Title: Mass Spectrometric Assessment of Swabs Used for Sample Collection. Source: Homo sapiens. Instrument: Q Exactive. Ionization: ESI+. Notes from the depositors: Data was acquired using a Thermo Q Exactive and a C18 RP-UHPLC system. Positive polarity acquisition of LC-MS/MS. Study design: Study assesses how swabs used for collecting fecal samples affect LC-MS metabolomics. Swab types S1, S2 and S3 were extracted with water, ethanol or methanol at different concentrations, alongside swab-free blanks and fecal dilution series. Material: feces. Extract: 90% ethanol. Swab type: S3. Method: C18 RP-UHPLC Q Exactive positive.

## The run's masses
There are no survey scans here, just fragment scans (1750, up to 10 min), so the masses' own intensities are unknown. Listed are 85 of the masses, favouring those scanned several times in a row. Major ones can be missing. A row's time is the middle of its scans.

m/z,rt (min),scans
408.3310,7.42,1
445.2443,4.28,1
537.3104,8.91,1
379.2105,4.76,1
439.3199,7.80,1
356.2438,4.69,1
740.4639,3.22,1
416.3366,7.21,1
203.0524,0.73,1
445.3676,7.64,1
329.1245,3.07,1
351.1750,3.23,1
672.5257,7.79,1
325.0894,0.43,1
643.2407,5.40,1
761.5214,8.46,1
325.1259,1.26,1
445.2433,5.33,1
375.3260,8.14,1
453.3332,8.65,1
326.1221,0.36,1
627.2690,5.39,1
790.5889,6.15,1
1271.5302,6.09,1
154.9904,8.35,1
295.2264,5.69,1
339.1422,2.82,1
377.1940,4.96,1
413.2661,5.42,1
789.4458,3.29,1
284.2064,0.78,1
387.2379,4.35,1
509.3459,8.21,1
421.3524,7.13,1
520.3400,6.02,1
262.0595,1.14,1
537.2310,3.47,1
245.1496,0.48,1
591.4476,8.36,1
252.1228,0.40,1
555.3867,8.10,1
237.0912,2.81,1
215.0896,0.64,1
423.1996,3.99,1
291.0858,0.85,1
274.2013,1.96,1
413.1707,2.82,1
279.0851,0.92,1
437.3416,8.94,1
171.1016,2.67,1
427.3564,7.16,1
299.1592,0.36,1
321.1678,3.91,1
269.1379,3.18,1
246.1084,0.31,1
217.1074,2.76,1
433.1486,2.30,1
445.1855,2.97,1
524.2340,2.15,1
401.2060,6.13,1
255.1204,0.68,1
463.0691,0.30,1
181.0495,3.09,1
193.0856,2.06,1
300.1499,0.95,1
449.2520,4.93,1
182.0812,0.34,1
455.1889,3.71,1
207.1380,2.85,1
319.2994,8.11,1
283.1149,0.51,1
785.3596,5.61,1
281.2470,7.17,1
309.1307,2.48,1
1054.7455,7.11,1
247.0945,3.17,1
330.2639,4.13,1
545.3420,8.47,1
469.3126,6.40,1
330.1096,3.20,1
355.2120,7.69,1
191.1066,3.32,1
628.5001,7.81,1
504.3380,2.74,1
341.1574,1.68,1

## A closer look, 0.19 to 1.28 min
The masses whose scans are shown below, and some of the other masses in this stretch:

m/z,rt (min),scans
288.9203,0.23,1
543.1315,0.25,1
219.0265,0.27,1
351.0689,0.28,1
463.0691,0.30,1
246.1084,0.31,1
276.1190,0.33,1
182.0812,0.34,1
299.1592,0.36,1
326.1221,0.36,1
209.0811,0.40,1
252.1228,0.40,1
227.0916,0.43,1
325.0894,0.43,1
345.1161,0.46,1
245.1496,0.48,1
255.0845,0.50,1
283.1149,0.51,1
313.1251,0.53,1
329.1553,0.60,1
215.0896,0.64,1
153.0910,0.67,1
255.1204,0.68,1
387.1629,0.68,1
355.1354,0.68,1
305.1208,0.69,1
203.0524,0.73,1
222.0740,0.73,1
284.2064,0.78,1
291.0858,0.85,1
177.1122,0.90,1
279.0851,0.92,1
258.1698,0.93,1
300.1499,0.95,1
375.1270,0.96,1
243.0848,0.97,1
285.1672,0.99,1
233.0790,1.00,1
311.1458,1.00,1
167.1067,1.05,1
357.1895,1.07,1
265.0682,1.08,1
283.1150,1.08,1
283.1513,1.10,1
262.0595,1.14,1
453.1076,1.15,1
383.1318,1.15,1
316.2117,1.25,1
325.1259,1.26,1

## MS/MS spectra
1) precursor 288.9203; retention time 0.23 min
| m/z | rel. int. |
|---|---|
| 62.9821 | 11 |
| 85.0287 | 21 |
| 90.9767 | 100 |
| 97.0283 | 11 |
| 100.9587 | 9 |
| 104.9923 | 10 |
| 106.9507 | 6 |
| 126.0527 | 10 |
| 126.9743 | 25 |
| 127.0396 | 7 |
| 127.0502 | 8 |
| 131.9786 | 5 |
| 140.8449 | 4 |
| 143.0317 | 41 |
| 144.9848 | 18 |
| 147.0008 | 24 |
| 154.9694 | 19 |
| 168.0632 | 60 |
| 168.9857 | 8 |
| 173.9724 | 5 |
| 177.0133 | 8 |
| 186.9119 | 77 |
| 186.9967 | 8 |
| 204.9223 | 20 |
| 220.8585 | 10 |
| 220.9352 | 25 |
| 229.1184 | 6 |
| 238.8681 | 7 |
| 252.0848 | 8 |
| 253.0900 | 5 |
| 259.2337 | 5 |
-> Likely inorganic or metal-containing ion. This scan alone may not settle the call. Confidence 0.75.

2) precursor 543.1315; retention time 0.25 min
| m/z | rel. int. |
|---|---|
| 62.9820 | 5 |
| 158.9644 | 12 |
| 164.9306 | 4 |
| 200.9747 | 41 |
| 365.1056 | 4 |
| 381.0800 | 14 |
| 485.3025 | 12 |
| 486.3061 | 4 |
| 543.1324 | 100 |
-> Composition C21H28NaO15+; not identified further. This scan alone may not settle the call.

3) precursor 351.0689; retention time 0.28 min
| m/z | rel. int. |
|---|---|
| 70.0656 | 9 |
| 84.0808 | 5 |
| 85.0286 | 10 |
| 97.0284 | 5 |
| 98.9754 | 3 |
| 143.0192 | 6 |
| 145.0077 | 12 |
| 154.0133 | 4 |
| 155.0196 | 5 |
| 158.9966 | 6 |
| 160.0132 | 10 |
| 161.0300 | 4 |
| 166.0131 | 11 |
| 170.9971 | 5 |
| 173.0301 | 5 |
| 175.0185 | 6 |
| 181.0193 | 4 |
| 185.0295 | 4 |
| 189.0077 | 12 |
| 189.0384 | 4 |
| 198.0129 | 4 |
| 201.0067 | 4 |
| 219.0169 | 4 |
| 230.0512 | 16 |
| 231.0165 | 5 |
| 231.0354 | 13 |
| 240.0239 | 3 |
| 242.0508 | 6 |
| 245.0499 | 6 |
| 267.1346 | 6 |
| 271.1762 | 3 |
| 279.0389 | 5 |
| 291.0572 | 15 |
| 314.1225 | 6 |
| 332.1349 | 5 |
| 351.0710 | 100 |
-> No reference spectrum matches. No formula scored well. By mass alone: 166.0131 C7H4NO4+, 154.0133 C6H4NO4+, 97.0284 C5H5O2+, 85.0286 C4H5O2+, 84.0808 C5H10N+, 70.0656 C4H8N+. Often a marker: 84.0808 (lysine or pipecolate immonium), 70.0656 (proline immonium); isomers are possible.

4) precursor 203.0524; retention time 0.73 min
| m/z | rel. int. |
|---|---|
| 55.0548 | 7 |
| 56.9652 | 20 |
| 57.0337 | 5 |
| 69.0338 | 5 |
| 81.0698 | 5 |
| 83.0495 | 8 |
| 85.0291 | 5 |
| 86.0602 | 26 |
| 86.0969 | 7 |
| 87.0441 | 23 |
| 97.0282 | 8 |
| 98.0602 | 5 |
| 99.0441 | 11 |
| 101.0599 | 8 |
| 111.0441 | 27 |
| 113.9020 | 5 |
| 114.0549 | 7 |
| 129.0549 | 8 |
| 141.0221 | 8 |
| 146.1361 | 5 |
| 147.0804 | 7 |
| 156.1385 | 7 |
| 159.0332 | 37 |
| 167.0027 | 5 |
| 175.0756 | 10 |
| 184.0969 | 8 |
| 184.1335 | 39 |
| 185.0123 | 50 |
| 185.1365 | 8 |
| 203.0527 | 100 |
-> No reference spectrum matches. No formula scored well. By mass alone: 101.0599 C5H9O2+, 98.0602 C5H8NO+, 87.0441 C4H7O2+, 57.0337 C3H5O+.

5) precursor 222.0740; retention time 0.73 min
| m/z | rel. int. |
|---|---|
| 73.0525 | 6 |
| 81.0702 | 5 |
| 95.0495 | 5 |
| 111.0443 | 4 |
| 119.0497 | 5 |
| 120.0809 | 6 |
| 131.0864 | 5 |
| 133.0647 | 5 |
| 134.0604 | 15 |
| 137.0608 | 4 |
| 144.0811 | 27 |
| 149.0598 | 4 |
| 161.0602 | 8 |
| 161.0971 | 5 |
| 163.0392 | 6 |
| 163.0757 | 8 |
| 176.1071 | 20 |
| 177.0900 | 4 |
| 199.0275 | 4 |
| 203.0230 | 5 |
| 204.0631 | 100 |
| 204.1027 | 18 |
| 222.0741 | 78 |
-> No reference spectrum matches. Candidate ion formulas, none certain: C9H13NNaO4+, score 0.10. Precursor loses H2O to 204.0631. By mass alone: 120.0809 C8H10N+.

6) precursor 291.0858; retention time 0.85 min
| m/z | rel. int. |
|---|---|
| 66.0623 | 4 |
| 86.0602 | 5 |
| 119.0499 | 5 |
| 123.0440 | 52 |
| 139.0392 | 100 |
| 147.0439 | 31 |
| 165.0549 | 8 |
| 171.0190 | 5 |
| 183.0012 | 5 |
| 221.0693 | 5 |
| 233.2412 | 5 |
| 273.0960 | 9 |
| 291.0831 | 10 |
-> [M+H]+ of C15H14O6, probably epicatechin, Oc1cc(O)c2c(c1)OC(c1ccc(O)c(O)c1)C(O)C2. Confidence 0.81.
Peak formulas, by exact mass:
  165.0549: C9H9O3+
  147.0439: C9H7O2+
  139.0392: C7H7O3+
  123.0440: C7H7O2+
  119.0499: C8H7O+
Candidates for C15H14O6 [M+H]+, with the chance of each:
  epicatechin, Oc1cc(O)c2c(c1)OC(c1ccc(O)c(O)c1)C(O)C2 81%
  something else 19%

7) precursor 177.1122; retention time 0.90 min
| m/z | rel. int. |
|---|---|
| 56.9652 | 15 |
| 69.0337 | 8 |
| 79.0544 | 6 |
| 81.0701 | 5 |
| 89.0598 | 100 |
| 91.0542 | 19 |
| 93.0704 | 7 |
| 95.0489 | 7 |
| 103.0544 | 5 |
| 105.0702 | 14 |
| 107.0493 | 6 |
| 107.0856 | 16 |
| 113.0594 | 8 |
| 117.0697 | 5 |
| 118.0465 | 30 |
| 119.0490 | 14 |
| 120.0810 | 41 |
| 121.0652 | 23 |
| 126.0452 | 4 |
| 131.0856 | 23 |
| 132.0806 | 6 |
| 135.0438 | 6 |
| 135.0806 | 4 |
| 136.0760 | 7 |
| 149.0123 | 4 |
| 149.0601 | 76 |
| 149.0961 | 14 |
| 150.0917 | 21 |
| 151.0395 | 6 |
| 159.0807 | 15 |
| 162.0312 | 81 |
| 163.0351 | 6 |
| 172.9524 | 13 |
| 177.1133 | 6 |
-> Possibly a dimer of the ion at 89.0598. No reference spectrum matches. No formula scored well. By mass alone: 132.0806 C9H10N+, 120.0810 C8H10N+, 89.0598 C4H9O2+. Often a marker: 120.0810 (phenylalanine immonium), 89.0598 (polyethylene glycol unit); isomers are possible.

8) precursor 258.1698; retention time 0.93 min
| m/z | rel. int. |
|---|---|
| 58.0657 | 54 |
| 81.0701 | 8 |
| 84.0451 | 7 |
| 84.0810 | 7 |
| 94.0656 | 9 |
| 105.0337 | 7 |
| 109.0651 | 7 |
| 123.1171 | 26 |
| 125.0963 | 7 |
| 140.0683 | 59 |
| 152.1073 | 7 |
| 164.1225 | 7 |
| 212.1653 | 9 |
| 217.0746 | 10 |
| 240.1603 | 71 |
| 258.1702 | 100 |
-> Tentative composition C13H24NO4+. This scan alone may not settle the call. Confidence 0.82.
Peak formulas, by exact mass:
  258.1702: C13H24NO4+ (precursor)
  240.1603: C13H22NO3+ loss of H2O
  212.1653: C12H22NO2+ loss of CH2O2
  152.1073: C9H14NO+
  123.1171: C9H15+
  109.0651: C7H9O+
  105.0337: C7H5O+
  94.0656: C6H8N+
  84.0810: C5H10N+
  84.0451: C4H6NO+
  81.0701: C6H9+
  58.0657: C3H8N+

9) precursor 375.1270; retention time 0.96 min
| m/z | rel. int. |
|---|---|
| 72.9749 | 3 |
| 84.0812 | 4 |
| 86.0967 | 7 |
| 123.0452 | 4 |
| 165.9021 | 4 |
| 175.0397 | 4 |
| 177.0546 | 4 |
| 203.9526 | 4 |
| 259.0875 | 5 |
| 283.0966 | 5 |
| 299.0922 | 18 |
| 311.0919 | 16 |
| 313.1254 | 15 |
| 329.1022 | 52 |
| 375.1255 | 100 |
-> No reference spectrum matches. No formula scored well. By mass alone: 86.0967 C5H12N+, 84.0812 C5H10N+.

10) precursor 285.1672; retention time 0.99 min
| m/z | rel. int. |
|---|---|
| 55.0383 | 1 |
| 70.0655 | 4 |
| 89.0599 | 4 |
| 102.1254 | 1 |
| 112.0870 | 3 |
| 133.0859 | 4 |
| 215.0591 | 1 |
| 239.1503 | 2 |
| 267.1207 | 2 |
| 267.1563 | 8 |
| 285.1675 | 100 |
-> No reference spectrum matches. Candidate ion formulas, none certain: C11H21N6O3+, score 0.69. If right, neutral C11H20N6O3, [M+H]+. Under C11H21N6O3+: fragment formulas: 267.1563 C11H19N6O2+, 112.0870 C5H10N3+, 70.0655 C4H8N+. Precursor loses H2O to 267.1563.

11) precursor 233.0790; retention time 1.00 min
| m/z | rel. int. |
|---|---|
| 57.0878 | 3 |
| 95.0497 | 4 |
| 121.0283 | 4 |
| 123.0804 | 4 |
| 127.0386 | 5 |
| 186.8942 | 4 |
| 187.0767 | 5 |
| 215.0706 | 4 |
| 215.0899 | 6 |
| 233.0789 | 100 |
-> Tentative composition C11H14NaO4+. This scan alone may not settle the call.

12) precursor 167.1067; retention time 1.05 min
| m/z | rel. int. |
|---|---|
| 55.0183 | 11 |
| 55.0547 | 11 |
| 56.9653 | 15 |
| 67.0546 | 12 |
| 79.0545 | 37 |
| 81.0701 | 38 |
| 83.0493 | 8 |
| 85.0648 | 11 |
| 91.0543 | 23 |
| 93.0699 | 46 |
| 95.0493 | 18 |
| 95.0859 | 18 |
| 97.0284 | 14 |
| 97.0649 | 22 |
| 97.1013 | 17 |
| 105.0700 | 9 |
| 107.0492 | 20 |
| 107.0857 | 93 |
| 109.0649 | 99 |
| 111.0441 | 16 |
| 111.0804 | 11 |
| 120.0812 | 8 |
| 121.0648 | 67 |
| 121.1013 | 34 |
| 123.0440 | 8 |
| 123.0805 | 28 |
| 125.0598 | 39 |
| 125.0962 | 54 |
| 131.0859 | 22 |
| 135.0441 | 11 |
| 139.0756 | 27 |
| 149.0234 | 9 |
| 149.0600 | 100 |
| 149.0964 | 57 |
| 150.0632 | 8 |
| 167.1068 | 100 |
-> C10H15O2+; most likely C10H14O2 as [M+H]+. No structure assigned. Confidence 0.84.
Peak formulas, by exact mass:
  167.1068: C10H15O2+ (precursor)
  149.0964: C10H13O+ loss of H2O
  139.0756: C8H11O2+ loss of C2H4
  131.0859: C10H11+ loss of 2 H2O
  125.0598: C7H9O2+ loss of C3H6
  123.0805: C8H11O+ loss of C2H4O
  123.0440: C7H7O2+ loss of C3H8
  121.0648: C8H9O+ loss of C2H6O
  111.0804: C7H11O+ loss of C3H4O
  111.0441: C6H7O2+ loss of C4H8
  109.0649: C7H9O+ loss of C3H6O
  107.0857: C8H11+ loss of C2H4O2
  107.0492: C7H7O+ loss of C3H8O
  105.0700: C8H9+ loss of C2H6O2
  97.1013: C7H13+ loss of C3H2O2
  97.0649: C6H9O+ loss of C4H6O
  97.0284: C5H5O2+ loss of C5H10
  95.0859: C7H11+ loss of C3H4O2
  95.0493: C6H7O+ loss of C4H8O
  93.0699: C7H9+ loss of C3H6O2
  91.0543: C7H7+ loss of C3H8O2
  85.0648: C5H9O+ loss of C5H6O
  83.0493: C5H7O+ loss of C5H8O
  81.0701: C6H9+ loss of C4H6O2
  79.0545: C6H7+ loss of C4H8O2
  67.0546: C5H7+
  55.0547: C4H7+
  55.0183: C3H3O+

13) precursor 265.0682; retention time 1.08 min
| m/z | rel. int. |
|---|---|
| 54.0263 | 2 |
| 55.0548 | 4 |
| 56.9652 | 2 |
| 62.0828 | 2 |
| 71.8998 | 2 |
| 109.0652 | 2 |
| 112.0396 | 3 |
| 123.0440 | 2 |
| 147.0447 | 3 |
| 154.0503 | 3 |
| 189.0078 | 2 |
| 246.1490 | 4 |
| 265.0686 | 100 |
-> Tentative composition C11H14NaO6+. Another ion of the same compound would help confirm this.

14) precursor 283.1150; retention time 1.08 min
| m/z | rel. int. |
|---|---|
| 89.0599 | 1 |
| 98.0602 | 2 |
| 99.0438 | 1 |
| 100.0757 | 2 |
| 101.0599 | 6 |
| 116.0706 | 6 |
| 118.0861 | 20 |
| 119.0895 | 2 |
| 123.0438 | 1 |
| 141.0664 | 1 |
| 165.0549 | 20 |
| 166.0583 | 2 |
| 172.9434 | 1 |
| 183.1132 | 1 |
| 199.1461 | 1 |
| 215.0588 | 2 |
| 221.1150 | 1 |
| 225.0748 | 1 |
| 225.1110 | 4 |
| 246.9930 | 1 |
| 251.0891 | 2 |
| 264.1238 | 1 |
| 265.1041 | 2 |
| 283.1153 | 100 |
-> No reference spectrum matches. No formula scored well. Precursor loses CH4O to 251.0891. By mass alone: 118.0861 C5H12NO2+, 116.0706 C5H10NO2+, 101.0599 C5H9O2+, 100.0757 C5H10NO+, 98.0602 C5H8NO+, 89.0599 C4H9O2+.

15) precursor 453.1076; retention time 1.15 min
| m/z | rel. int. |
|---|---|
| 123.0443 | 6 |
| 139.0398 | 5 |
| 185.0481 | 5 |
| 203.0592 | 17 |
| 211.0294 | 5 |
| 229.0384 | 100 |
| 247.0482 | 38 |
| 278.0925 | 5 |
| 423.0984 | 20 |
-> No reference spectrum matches. No formula scored well. Precursor loses CH2O to 423.0984. By mass alone: 123.0443 C7H7O2+.

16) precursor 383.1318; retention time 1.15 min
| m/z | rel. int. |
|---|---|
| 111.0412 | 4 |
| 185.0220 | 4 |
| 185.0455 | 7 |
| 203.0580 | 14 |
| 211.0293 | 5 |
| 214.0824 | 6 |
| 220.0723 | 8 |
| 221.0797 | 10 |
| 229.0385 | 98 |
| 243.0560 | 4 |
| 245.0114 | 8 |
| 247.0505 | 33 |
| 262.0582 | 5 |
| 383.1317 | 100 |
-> Tentative composition C16H24NaO9+. This scan alone may not settle the call. Some main peaks are unassigned, so the spectrum may be mixed.

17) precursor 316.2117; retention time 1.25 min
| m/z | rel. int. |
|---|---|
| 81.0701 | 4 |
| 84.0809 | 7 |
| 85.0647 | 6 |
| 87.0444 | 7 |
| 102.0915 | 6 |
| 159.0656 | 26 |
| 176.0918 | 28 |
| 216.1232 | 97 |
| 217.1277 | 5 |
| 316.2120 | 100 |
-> Tentatively COC(=O)CCC(=O)OCCN1C(C)(C)CC(O)CC1(C)C (C16H29NO5, [M+H]+). Confidence 0.64.
Peak formulas, by exact mass:
  316.2120: C16H30NO5+ (precursor)
  216.1232: C10H18NO4+
  176.0918: C7H14NO4+
  159.0656: C7H11O4+
  102.0915: C5H12NO+
  87.0444: C4H7O2+
  85.0647: C5H9O+
  84.0809: C5H10N+
  81.0701: C6H9+
Candidates for C16H29NO5 [M+H]+, with the chance of each:
  COC(=O)CCC(=O)OCCN1C(C)(C)CC(O)CC1(C)C 64%
  C=C(CC(=O)OC)OOCCN1C(C)(C)CC(O)CC1(C)C 6%
  COC(=O)CCC(=O)OCCN1C(C)(C)CCC(O)C1(C)C 3%
  something else 27%

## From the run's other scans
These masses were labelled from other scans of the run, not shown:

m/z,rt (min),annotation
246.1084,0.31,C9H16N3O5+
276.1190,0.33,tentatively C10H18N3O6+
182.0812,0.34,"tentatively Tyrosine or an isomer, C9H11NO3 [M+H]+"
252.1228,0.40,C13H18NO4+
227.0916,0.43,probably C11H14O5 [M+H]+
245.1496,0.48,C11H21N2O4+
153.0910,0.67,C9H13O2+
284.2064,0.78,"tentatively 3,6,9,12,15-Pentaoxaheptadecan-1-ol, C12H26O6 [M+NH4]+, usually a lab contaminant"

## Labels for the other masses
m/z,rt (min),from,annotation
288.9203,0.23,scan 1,probably an inorganic or metal-containing ion
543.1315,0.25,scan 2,probably C21H28NaO15+
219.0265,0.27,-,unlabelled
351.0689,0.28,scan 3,unlabelled
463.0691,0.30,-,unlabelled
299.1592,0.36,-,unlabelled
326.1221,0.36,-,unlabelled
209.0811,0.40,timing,probably [M+H-H2O]+ of the molecule that gives 227.0916 (C11H14O5)
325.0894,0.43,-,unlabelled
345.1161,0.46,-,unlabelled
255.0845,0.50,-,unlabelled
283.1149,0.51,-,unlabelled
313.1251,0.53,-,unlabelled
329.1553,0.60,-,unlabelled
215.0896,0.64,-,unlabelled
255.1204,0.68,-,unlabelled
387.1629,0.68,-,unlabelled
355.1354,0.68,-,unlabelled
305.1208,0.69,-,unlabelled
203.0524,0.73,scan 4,unlabelled
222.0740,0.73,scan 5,unlabelled
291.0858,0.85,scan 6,"likely epicatechin, C15H14O6 [M+H]+"
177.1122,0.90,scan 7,unlabelled
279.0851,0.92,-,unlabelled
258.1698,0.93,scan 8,tentatively C13H24NO4+
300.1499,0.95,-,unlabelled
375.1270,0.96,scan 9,unlabelled
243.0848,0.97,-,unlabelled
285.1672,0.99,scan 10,unlabelled
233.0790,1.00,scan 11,tentatively C11H14NaO4+
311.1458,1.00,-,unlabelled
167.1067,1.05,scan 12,probably C10H14O2 [M+H]+
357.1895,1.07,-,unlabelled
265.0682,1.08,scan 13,tentatively C11H14NaO6+
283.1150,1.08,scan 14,unlabelled
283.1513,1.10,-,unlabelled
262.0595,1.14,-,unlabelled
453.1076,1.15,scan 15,unlabelled
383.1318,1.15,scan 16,tentatively C16H24NaO9+ (the spectrum may be mixed)
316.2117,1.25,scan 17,"tentatively COC(=O)CCC(=O)OCCN1C(C)(C)CC(O)CC1(C)C, C16H29NO5 [M+H]+, usually a lab contaminant"
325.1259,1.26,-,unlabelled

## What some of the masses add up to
- At 0.43 min, 2 masses probably come from one molecule, C11H14O5: 227.0916 [M+H]+ and 209.0811 [M+H-H2O]+.